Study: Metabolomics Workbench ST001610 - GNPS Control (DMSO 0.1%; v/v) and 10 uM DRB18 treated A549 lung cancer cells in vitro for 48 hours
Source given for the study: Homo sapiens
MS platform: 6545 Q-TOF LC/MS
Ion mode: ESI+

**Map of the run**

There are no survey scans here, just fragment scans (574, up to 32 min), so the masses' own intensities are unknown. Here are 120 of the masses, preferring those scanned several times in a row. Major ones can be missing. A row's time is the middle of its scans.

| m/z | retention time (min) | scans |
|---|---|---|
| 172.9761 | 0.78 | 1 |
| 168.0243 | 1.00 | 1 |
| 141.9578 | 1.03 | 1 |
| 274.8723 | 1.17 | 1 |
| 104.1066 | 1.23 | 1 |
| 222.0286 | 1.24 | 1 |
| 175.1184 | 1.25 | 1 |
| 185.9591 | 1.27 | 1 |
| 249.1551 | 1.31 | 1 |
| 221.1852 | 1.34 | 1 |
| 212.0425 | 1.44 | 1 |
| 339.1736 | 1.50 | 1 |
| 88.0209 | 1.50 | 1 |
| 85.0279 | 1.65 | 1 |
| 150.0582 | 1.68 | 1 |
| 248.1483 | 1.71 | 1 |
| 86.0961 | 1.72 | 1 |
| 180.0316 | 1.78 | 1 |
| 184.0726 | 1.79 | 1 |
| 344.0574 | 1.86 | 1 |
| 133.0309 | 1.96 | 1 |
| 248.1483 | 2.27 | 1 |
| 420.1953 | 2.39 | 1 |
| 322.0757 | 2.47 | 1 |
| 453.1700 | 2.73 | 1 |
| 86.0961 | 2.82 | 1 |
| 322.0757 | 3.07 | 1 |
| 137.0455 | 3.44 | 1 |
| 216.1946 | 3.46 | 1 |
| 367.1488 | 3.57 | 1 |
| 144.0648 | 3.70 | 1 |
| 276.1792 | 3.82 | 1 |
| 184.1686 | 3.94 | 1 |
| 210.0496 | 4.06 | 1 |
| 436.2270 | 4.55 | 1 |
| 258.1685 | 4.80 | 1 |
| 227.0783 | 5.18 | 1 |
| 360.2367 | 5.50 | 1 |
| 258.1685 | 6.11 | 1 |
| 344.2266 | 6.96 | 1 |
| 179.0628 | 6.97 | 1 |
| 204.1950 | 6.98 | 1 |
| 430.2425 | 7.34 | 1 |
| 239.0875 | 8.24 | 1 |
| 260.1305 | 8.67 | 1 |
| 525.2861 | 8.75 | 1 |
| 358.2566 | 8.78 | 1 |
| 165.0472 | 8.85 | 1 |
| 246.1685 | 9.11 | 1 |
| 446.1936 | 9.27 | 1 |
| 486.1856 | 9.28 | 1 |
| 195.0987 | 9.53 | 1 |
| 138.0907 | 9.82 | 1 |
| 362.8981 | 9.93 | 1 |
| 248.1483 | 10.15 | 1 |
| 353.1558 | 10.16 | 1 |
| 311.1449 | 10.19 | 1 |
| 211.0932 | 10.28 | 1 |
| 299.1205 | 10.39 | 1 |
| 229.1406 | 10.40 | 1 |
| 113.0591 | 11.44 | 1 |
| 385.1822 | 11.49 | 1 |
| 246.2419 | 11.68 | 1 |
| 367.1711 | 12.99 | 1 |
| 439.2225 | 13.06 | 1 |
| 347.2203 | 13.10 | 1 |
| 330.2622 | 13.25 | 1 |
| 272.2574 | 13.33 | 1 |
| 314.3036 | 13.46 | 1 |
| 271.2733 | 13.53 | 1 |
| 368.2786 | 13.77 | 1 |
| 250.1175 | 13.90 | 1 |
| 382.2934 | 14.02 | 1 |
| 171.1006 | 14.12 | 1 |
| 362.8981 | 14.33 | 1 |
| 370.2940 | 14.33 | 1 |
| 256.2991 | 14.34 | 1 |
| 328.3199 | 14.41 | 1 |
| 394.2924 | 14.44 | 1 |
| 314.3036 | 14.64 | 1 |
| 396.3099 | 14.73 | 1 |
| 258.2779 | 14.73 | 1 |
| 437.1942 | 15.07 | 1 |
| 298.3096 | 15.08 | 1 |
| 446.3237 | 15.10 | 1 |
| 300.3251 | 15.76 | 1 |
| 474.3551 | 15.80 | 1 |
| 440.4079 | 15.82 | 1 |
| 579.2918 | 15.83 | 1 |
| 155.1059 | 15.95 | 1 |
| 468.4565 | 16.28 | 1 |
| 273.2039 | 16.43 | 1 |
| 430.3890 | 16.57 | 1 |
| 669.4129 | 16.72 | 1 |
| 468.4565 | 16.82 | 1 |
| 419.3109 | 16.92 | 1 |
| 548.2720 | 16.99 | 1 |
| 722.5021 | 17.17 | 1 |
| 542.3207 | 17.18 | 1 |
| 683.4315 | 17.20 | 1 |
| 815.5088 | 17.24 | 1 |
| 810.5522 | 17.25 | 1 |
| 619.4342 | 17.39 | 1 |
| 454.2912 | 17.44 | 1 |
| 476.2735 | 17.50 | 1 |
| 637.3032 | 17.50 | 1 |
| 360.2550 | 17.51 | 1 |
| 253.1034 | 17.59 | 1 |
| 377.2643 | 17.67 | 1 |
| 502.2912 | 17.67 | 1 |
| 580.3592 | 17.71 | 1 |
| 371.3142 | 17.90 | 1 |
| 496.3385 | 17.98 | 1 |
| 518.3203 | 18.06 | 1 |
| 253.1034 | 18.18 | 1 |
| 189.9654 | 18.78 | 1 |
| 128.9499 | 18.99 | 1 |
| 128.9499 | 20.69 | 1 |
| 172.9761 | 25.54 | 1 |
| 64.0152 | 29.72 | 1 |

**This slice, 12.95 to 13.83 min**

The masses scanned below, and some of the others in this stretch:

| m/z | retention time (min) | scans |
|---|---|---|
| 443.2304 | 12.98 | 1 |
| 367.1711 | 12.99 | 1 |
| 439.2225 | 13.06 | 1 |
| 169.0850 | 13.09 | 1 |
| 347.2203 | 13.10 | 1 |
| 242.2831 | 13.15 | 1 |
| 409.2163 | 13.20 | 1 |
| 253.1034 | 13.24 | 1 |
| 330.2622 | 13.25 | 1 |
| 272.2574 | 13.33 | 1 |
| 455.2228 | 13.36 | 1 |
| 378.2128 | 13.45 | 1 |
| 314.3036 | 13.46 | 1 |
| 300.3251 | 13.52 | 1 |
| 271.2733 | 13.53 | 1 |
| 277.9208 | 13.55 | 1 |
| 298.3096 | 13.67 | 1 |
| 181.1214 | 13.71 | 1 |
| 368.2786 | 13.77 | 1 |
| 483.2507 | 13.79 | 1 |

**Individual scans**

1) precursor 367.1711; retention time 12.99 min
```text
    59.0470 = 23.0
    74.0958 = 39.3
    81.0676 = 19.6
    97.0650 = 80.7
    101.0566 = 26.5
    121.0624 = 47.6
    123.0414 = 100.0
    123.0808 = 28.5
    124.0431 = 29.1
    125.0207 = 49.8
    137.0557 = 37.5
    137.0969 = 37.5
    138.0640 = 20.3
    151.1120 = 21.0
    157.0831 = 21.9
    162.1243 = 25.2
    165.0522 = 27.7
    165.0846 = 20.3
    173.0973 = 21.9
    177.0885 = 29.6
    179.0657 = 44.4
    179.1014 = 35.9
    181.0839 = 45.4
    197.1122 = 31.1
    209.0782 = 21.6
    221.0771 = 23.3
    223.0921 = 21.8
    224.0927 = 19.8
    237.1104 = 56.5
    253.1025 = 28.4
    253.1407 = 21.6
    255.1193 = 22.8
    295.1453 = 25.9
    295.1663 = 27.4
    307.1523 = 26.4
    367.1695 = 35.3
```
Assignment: Ion formula probably C17H28NaO7+. The call may need more than this one scan.
Fragment ions:
  m/z 367.1695 precursor
  m/z 307.1523 C15H24NaO5+
  m/z 255.1193 C11H20NaO5+
  m/z 253.1407 C12H22NaO4+
  m/z 253.1025 C11H18NaO5+
  m/z 221.0771 C10H14NaO4+
  m/z 209.0782 C9H14NaO4+
  m/z 181.0839 C8H14NaO3+
  m/z 177.0885 C9H14NaO2+
  m/z 165.0522 C7H10NaO3+
  m/z 157.0831 C6H14NaO3+
  m/z 151.1120 C10H15O+
  m/z 137.0969 C9H13O+
  m/z 125.0207 C4H6NaO3+
  m/z 123.0808 C8H11O+
  m/z 123.0414 C5H8NaO2+
  m/z 121.0624 C6H10NaO+
  m/z 97.0650 C6H9O+

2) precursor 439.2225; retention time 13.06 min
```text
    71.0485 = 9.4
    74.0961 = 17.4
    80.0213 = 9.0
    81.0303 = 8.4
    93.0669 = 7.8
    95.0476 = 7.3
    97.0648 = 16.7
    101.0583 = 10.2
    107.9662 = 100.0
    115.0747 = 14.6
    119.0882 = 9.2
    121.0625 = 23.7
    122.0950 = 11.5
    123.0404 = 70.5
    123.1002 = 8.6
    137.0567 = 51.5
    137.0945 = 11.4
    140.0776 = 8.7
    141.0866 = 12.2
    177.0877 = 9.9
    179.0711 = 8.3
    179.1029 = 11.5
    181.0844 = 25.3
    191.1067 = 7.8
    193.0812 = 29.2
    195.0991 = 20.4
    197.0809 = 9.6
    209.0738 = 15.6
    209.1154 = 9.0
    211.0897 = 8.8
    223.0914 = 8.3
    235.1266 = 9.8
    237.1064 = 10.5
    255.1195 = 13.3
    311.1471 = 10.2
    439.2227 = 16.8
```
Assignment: By mass alone: 74.0961 C4H12N+. No formula scored well. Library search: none.

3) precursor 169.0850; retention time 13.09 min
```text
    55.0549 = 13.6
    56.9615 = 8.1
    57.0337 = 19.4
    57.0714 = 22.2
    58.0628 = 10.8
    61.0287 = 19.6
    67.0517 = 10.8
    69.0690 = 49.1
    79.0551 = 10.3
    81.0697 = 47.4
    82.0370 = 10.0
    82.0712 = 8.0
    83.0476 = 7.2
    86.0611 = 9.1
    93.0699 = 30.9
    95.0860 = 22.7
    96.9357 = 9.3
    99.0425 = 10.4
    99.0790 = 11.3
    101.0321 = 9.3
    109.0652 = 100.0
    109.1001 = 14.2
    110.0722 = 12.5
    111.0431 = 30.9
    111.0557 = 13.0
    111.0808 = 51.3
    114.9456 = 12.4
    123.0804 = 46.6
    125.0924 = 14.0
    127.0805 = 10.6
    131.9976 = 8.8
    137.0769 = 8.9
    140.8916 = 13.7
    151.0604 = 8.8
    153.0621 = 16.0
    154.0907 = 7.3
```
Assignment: Composition C9H13O3+; not identified further.
Fragment ions:
  m/z 123.0804 C8H11O+
  m/z 111.0808 C7H11O+
  m/z 111.0431 C6H7O2+
  m/z 109.0652 C7H9O+
  m/z 95.0860 C7H11+
  m/z 93.0699 C7H9+
  m/z 81.0697 C6H9+
  m/z 79.0551 C6H7+
  m/z 69.0690 C5H9+
  m/z 61.0287 C2H5O2+
  m/z 57.0337 C3H5O+
  m/z 55.0549 C4H7+

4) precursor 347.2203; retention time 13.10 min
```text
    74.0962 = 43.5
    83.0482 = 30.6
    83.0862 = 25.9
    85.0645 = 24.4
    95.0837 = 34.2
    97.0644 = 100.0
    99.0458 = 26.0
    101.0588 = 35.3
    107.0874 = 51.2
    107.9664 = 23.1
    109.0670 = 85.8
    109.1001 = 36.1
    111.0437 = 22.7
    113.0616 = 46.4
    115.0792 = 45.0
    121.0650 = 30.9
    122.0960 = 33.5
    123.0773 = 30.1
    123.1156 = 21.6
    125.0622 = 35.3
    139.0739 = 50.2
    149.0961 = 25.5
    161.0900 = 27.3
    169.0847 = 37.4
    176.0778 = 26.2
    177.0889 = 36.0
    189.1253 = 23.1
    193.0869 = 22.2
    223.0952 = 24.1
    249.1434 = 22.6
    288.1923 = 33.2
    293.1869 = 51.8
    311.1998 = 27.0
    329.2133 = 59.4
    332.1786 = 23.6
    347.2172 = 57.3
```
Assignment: Losses from the precursor: 2 H2O to 311.1998. By mass alone: 122.0960 C8H12N+, 83.0862 C6H11+, 74.0962 C4H12N+. No formula scored well. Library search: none.

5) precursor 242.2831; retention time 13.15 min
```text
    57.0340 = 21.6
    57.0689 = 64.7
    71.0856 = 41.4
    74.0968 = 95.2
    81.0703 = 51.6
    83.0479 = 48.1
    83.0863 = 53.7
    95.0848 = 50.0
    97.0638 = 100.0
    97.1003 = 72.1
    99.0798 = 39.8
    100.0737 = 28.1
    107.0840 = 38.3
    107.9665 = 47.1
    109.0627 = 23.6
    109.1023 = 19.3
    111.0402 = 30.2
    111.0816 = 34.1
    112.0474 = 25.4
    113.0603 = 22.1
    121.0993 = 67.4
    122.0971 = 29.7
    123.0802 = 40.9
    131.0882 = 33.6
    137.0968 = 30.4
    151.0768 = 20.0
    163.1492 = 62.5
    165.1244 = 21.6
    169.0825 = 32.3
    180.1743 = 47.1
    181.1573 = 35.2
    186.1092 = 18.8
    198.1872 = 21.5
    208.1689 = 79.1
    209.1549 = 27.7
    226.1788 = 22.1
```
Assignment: Ion formula probably C16H36N+. Much of the strong signal is not assigned to this ion.

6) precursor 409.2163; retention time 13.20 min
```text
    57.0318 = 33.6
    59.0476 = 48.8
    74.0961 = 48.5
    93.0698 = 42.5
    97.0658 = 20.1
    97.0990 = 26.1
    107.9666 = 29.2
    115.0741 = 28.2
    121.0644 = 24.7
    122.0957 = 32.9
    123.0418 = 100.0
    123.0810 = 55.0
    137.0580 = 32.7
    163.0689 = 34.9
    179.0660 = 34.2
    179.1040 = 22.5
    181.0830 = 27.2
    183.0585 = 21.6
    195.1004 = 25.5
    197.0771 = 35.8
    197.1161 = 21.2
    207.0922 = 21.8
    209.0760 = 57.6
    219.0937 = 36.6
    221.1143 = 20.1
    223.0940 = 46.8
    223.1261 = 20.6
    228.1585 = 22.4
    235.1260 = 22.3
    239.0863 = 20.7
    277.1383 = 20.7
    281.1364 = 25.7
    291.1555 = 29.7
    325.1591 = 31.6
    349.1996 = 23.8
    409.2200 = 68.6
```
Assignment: By mass alone: 123.0810 C8H11O+, 97.0658 C6H9O+, 93.0698 C7H9+, 74.0961 C4H12N+. No formula scored well. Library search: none.

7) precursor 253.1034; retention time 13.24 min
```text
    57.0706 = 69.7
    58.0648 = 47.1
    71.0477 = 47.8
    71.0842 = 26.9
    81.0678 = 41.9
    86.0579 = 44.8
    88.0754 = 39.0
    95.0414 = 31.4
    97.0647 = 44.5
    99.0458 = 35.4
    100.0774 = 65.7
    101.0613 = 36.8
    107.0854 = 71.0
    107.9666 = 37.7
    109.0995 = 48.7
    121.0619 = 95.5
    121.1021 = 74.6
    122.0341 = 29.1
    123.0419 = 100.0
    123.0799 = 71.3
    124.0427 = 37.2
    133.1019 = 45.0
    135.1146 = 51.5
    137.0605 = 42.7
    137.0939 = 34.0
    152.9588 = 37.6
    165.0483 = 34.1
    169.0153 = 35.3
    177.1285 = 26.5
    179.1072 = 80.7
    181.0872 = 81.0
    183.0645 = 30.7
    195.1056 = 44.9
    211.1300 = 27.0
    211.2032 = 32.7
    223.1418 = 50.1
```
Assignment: Losses from the precursor: C5H8O4 to 121.0619. By mass alone: 121.1021 C9H13+, 107.0854 C8H11+, 88.0754 C4H10NO+, 58.0648 C3H8N+, 57.0706 C4H9+. No formula scored well. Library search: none.

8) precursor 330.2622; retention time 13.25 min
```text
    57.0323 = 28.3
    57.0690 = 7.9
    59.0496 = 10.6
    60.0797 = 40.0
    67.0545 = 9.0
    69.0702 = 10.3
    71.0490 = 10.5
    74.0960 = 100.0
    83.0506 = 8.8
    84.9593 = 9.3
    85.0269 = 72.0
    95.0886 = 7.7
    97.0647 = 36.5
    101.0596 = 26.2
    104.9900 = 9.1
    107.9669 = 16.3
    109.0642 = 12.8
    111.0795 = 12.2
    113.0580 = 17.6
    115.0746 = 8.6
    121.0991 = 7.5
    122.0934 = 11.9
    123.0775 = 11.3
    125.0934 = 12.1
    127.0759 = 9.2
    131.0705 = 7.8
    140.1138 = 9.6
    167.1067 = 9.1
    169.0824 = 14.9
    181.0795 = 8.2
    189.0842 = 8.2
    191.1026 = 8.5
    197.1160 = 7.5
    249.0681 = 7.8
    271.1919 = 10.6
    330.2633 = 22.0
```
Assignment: CAR 11:0, C18H35NO4, [M+H]+; acylcarnitine by its class-specific fragments.
Fragment ions:
  m/z 330.2633 precursor
  m/z 271.1919 C15H27O4+
  m/z 167.1067 C10H15O2+
  m/z 131.0705 C6H11O3+
  m/z 127.0759 C7H11O2+
  m/z 115.0746 C6H11O2+
  m/z 111.0795 C7H11O+
  m/z 109.0642 C7H9O+
  m/z 101.0596 C5H9O2+
  m/z 97.0647 C6H9O+
  m/z 74.0960 C4H12N+
  m/z 71.0490 C4H7O+
  m/z 69.0702 C5H9+
  m/z 67.0545 C5H7+
  m/z 60.0797 C3H10N+
  m/z 59.0496 C3H7O+
  m/z 57.0690 C4H9+
  m/z 57.0323 C3H5O+

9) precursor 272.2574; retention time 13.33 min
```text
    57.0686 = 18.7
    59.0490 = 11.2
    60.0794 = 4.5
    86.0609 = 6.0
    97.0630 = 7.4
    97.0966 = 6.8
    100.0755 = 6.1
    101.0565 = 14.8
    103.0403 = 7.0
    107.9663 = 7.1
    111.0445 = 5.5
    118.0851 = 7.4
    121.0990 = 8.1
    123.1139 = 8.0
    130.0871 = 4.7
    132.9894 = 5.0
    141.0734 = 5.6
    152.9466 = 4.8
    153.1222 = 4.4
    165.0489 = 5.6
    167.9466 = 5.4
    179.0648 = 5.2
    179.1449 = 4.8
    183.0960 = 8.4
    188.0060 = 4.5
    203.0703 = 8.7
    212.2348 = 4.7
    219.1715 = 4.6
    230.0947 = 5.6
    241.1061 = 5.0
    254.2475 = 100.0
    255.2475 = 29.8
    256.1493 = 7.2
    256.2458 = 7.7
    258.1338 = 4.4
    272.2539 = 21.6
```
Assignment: Ion C16H34NO2+, likely [M+H]+ of C16H33NO2; structure open.
Candidates for C16H33NO2 [M+H]+, with the chance of each:
  9% 3-dehydrohexadecasphinganine, CCCCCCCCCCCCCC(=O)C(N)CO
  3% N-(3-hydroxytetradecan-2-yl)acetamide, CCCCCCCCCCCC(O)C(C)NC(C)=O
  88% none of these
Fragment ions:
  m/z 254.2475 C16H32NO+
  m/z 130.0871 C6H12NO2+
  m/z 118.0851 C5H12NO2+
  m/z 100.0755 C5H10NO+
  m/z 86.0609 C4H8NO+
  m/z 59.0490 C3H7O+
  m/z 57.0686 C4H9+

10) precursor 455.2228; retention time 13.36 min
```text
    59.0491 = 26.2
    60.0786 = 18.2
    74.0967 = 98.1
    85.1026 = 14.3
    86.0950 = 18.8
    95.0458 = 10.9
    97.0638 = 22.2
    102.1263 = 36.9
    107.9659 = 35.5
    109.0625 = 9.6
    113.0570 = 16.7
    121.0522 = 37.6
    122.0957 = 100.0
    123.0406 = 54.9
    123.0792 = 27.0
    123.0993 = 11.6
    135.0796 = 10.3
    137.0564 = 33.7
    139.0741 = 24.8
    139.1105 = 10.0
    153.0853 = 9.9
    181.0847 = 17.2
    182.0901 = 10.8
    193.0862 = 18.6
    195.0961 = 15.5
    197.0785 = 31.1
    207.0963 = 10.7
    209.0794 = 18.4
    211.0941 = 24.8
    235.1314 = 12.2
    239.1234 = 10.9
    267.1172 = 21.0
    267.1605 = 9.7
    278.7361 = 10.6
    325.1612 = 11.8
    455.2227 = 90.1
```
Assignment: By mass alone: 74.0967 C4H12N+, 59.0491 C3H7O+. No formula scored well. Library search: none.

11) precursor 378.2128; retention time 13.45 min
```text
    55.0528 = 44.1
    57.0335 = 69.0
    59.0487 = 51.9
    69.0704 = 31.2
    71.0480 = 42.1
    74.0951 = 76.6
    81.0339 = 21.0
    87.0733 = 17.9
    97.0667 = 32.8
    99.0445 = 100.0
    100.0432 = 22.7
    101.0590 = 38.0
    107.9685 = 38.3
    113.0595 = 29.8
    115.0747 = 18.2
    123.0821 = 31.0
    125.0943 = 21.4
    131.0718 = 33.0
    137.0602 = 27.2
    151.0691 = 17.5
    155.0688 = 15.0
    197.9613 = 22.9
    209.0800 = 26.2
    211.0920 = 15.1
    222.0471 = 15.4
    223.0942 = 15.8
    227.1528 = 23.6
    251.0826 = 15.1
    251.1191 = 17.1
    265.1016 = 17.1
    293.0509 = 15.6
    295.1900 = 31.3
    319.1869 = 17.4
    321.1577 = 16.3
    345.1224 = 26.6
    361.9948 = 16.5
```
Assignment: Ion formula probably C17H32NO8+. A better scan would help confirm this.
Fragment ions:
  m/z 137.0602 C8H9O2+
  m/z 115.0747 C6H11O2+
  m/z 113.0595 C6H9O2+
  m/z 101.0590 C5H9O2+
  m/z 99.0445 C5H7O2+
  m/z 81.0339 C5H5O+
  m/z 71.0480 C4H7O+
  m/z 69.0704 C5H9+
  m/z 59.0487 C3H7O+
  m/z 57.0335 C3H5O+

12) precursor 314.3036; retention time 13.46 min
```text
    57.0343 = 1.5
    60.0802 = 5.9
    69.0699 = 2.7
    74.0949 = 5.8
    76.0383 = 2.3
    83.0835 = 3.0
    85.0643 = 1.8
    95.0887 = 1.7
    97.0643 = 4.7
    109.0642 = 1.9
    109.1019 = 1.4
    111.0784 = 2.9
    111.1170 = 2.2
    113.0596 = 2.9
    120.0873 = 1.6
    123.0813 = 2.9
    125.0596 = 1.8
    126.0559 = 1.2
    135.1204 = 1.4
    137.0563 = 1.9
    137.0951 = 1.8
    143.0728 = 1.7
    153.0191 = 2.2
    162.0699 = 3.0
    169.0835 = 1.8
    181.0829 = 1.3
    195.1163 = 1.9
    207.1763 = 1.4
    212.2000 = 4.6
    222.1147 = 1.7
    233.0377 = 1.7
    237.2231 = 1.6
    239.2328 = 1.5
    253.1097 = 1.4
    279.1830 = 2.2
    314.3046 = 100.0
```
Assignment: By mass alone: 111.1170 C8H15+, 109.1019 C8H13+, 76.0383 C2H6NO2+, 69.0699 C5H9+, 60.0802 C3H10N+, 57.0343 C3H5O+. No formula scored well. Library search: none.

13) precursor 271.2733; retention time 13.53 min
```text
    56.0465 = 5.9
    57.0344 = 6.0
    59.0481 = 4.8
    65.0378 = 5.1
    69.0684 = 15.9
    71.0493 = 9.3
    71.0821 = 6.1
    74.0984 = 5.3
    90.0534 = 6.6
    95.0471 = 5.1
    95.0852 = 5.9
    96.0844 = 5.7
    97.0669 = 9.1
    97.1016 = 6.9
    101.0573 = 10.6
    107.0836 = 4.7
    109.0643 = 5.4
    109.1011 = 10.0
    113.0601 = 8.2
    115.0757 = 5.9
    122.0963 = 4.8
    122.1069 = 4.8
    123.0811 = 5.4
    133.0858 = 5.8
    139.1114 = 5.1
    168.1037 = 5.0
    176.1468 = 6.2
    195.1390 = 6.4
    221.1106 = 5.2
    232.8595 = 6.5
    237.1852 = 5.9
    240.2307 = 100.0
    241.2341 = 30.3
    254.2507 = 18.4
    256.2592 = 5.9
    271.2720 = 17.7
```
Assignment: Ion formula probably C16H35N2O+.
Fragment ions:
  m/z 271.2720 precursor
  m/z 240.2307 C15H30NO+
  m/z 139.1114 C9H15O+
  m/z 123.0811 C8H11O+
  m/z 122.0963 C8H12N+
  m/z 109.1011 C8H13+
  m/z 109.0643 C7H9O+
  m/z 97.1016 C7H13+
  m/z 95.0852 C7H11+
  m/z 71.0493 C4H7O+
  m/z 65.0378 C5H5+
  m/z 59.0481 C3H7O+
  m/z 57.0344 C3H5O+

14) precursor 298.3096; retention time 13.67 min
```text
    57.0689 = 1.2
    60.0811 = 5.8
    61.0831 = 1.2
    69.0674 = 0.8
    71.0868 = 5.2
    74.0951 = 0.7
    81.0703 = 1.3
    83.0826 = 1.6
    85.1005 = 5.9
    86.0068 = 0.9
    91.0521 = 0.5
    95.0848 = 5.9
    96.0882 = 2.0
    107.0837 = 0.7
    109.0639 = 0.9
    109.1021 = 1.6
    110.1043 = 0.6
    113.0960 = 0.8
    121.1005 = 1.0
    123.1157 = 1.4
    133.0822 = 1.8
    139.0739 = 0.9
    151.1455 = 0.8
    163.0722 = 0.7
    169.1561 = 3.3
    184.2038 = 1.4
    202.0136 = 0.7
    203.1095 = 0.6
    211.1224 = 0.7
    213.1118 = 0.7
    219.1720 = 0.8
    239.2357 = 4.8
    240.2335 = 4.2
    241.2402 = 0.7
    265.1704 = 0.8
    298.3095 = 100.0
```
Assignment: Ion C19H40NO+, likely [M+H]+ of C19H39NO; structure open.
Fragment ions:
  m/z 298.3095 precursor
  m/z 240.2335 C15H30NO+
  m/z 239.2357 C16H31O+
  m/z 123.1157 C9H15+
  m/z 121.1005 C9H13+
  m/z 113.0960 C7H13O+
  m/z 109.1021 C8H13+
  m/z 95.0848 C7H11+
  m/z 85.1005 C6H13+
  m/z 81.0703 C6H9+
  m/z 60.0811 C3H10N+
  m/z 57.0689 C4H9+

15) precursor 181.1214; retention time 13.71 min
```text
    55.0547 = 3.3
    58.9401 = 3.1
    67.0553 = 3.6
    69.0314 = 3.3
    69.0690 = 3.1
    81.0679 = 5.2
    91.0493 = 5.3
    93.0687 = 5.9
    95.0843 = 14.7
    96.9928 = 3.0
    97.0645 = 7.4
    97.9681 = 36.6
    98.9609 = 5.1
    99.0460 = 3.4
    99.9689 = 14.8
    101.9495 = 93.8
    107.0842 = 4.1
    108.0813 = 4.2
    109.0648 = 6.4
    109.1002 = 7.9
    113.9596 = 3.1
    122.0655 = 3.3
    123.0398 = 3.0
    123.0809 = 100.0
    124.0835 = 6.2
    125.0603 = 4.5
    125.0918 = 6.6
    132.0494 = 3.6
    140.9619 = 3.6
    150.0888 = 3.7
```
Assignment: Ion formula probably C11H17O2+. A better scan would help confirm this. Much of the strong signal is not assigned to this ion.

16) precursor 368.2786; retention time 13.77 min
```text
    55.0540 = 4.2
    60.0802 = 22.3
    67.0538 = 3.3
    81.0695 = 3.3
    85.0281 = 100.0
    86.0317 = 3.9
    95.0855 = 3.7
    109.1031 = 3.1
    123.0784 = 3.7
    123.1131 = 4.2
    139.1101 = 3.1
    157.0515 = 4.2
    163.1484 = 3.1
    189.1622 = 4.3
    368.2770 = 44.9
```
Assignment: Fragments are those of a acylcarnitine. Mass fits CAR 14:2, C21H37NO4, as [M+H]+.
Fragment ions:
  m/z 368.2770 precursor
  m/z 189.1622 C14H21+
  m/z 85.0281 C4H5O2+
  m/z 60.0802 C3H10N+
  m/z 55.0540 C4H7+

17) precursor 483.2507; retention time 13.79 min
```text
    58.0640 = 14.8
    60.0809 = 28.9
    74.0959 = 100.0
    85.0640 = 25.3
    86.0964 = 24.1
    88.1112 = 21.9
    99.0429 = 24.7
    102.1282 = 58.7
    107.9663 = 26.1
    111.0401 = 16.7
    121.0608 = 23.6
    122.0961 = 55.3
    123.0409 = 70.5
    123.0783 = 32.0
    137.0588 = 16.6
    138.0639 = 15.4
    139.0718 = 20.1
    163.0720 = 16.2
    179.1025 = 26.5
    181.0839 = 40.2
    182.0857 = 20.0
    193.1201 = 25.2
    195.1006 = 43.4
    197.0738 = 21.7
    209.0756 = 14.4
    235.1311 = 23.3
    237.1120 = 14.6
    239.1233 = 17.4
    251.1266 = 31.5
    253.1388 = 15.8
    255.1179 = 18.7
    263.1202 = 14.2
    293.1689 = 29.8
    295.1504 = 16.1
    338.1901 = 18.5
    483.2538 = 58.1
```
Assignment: By mass alone: 122.0961 C8H12N+, 102.1282 C6H16N+, 88.1112 C5H14N+, 86.0964 C5H12N+, 74.0959 C4H12N+, 60.0809 C3H10N+, 58.0640 C3H8N+. Often a marker: 86.0964 (leucine or isoleucine immonium); isomers are possible. No formula scored well. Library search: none.

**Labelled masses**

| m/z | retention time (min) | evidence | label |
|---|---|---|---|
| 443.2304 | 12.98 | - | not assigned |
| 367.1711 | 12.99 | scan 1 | tentatively C17H28NaO7+ |
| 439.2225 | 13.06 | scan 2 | not assigned |
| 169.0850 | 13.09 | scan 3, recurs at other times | C9H13O3+ (perhaps background, or a peak's tail) |
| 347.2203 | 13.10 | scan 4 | not assigned |
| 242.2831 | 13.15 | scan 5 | tentatively C16H36N+ (the spectrum may be mixed) |
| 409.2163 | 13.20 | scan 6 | not assigned |
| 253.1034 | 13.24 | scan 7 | not assigned |
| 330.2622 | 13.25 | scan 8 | CAR 11:0, C18H35NO4 [M+H]+ |
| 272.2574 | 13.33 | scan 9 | probably C16H33NO2 [M+H]+ |
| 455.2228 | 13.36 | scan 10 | not assigned |
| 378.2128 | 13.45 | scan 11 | tentatively C17H32NO8+ |
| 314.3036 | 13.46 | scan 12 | not assigned |
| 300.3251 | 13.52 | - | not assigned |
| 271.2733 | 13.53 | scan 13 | tentatively C16H35N2O+ |
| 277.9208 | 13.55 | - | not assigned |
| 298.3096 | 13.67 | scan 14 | probably C19H39NO [M+H]+ |
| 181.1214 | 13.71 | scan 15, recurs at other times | tentatively C11H17O2+ (the spectrum may be mixed) (perhaps background, or a peak's tail) |
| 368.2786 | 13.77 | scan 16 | CAR 14:2, C21H37NO4 [M+H]+ |
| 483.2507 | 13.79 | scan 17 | not assigned |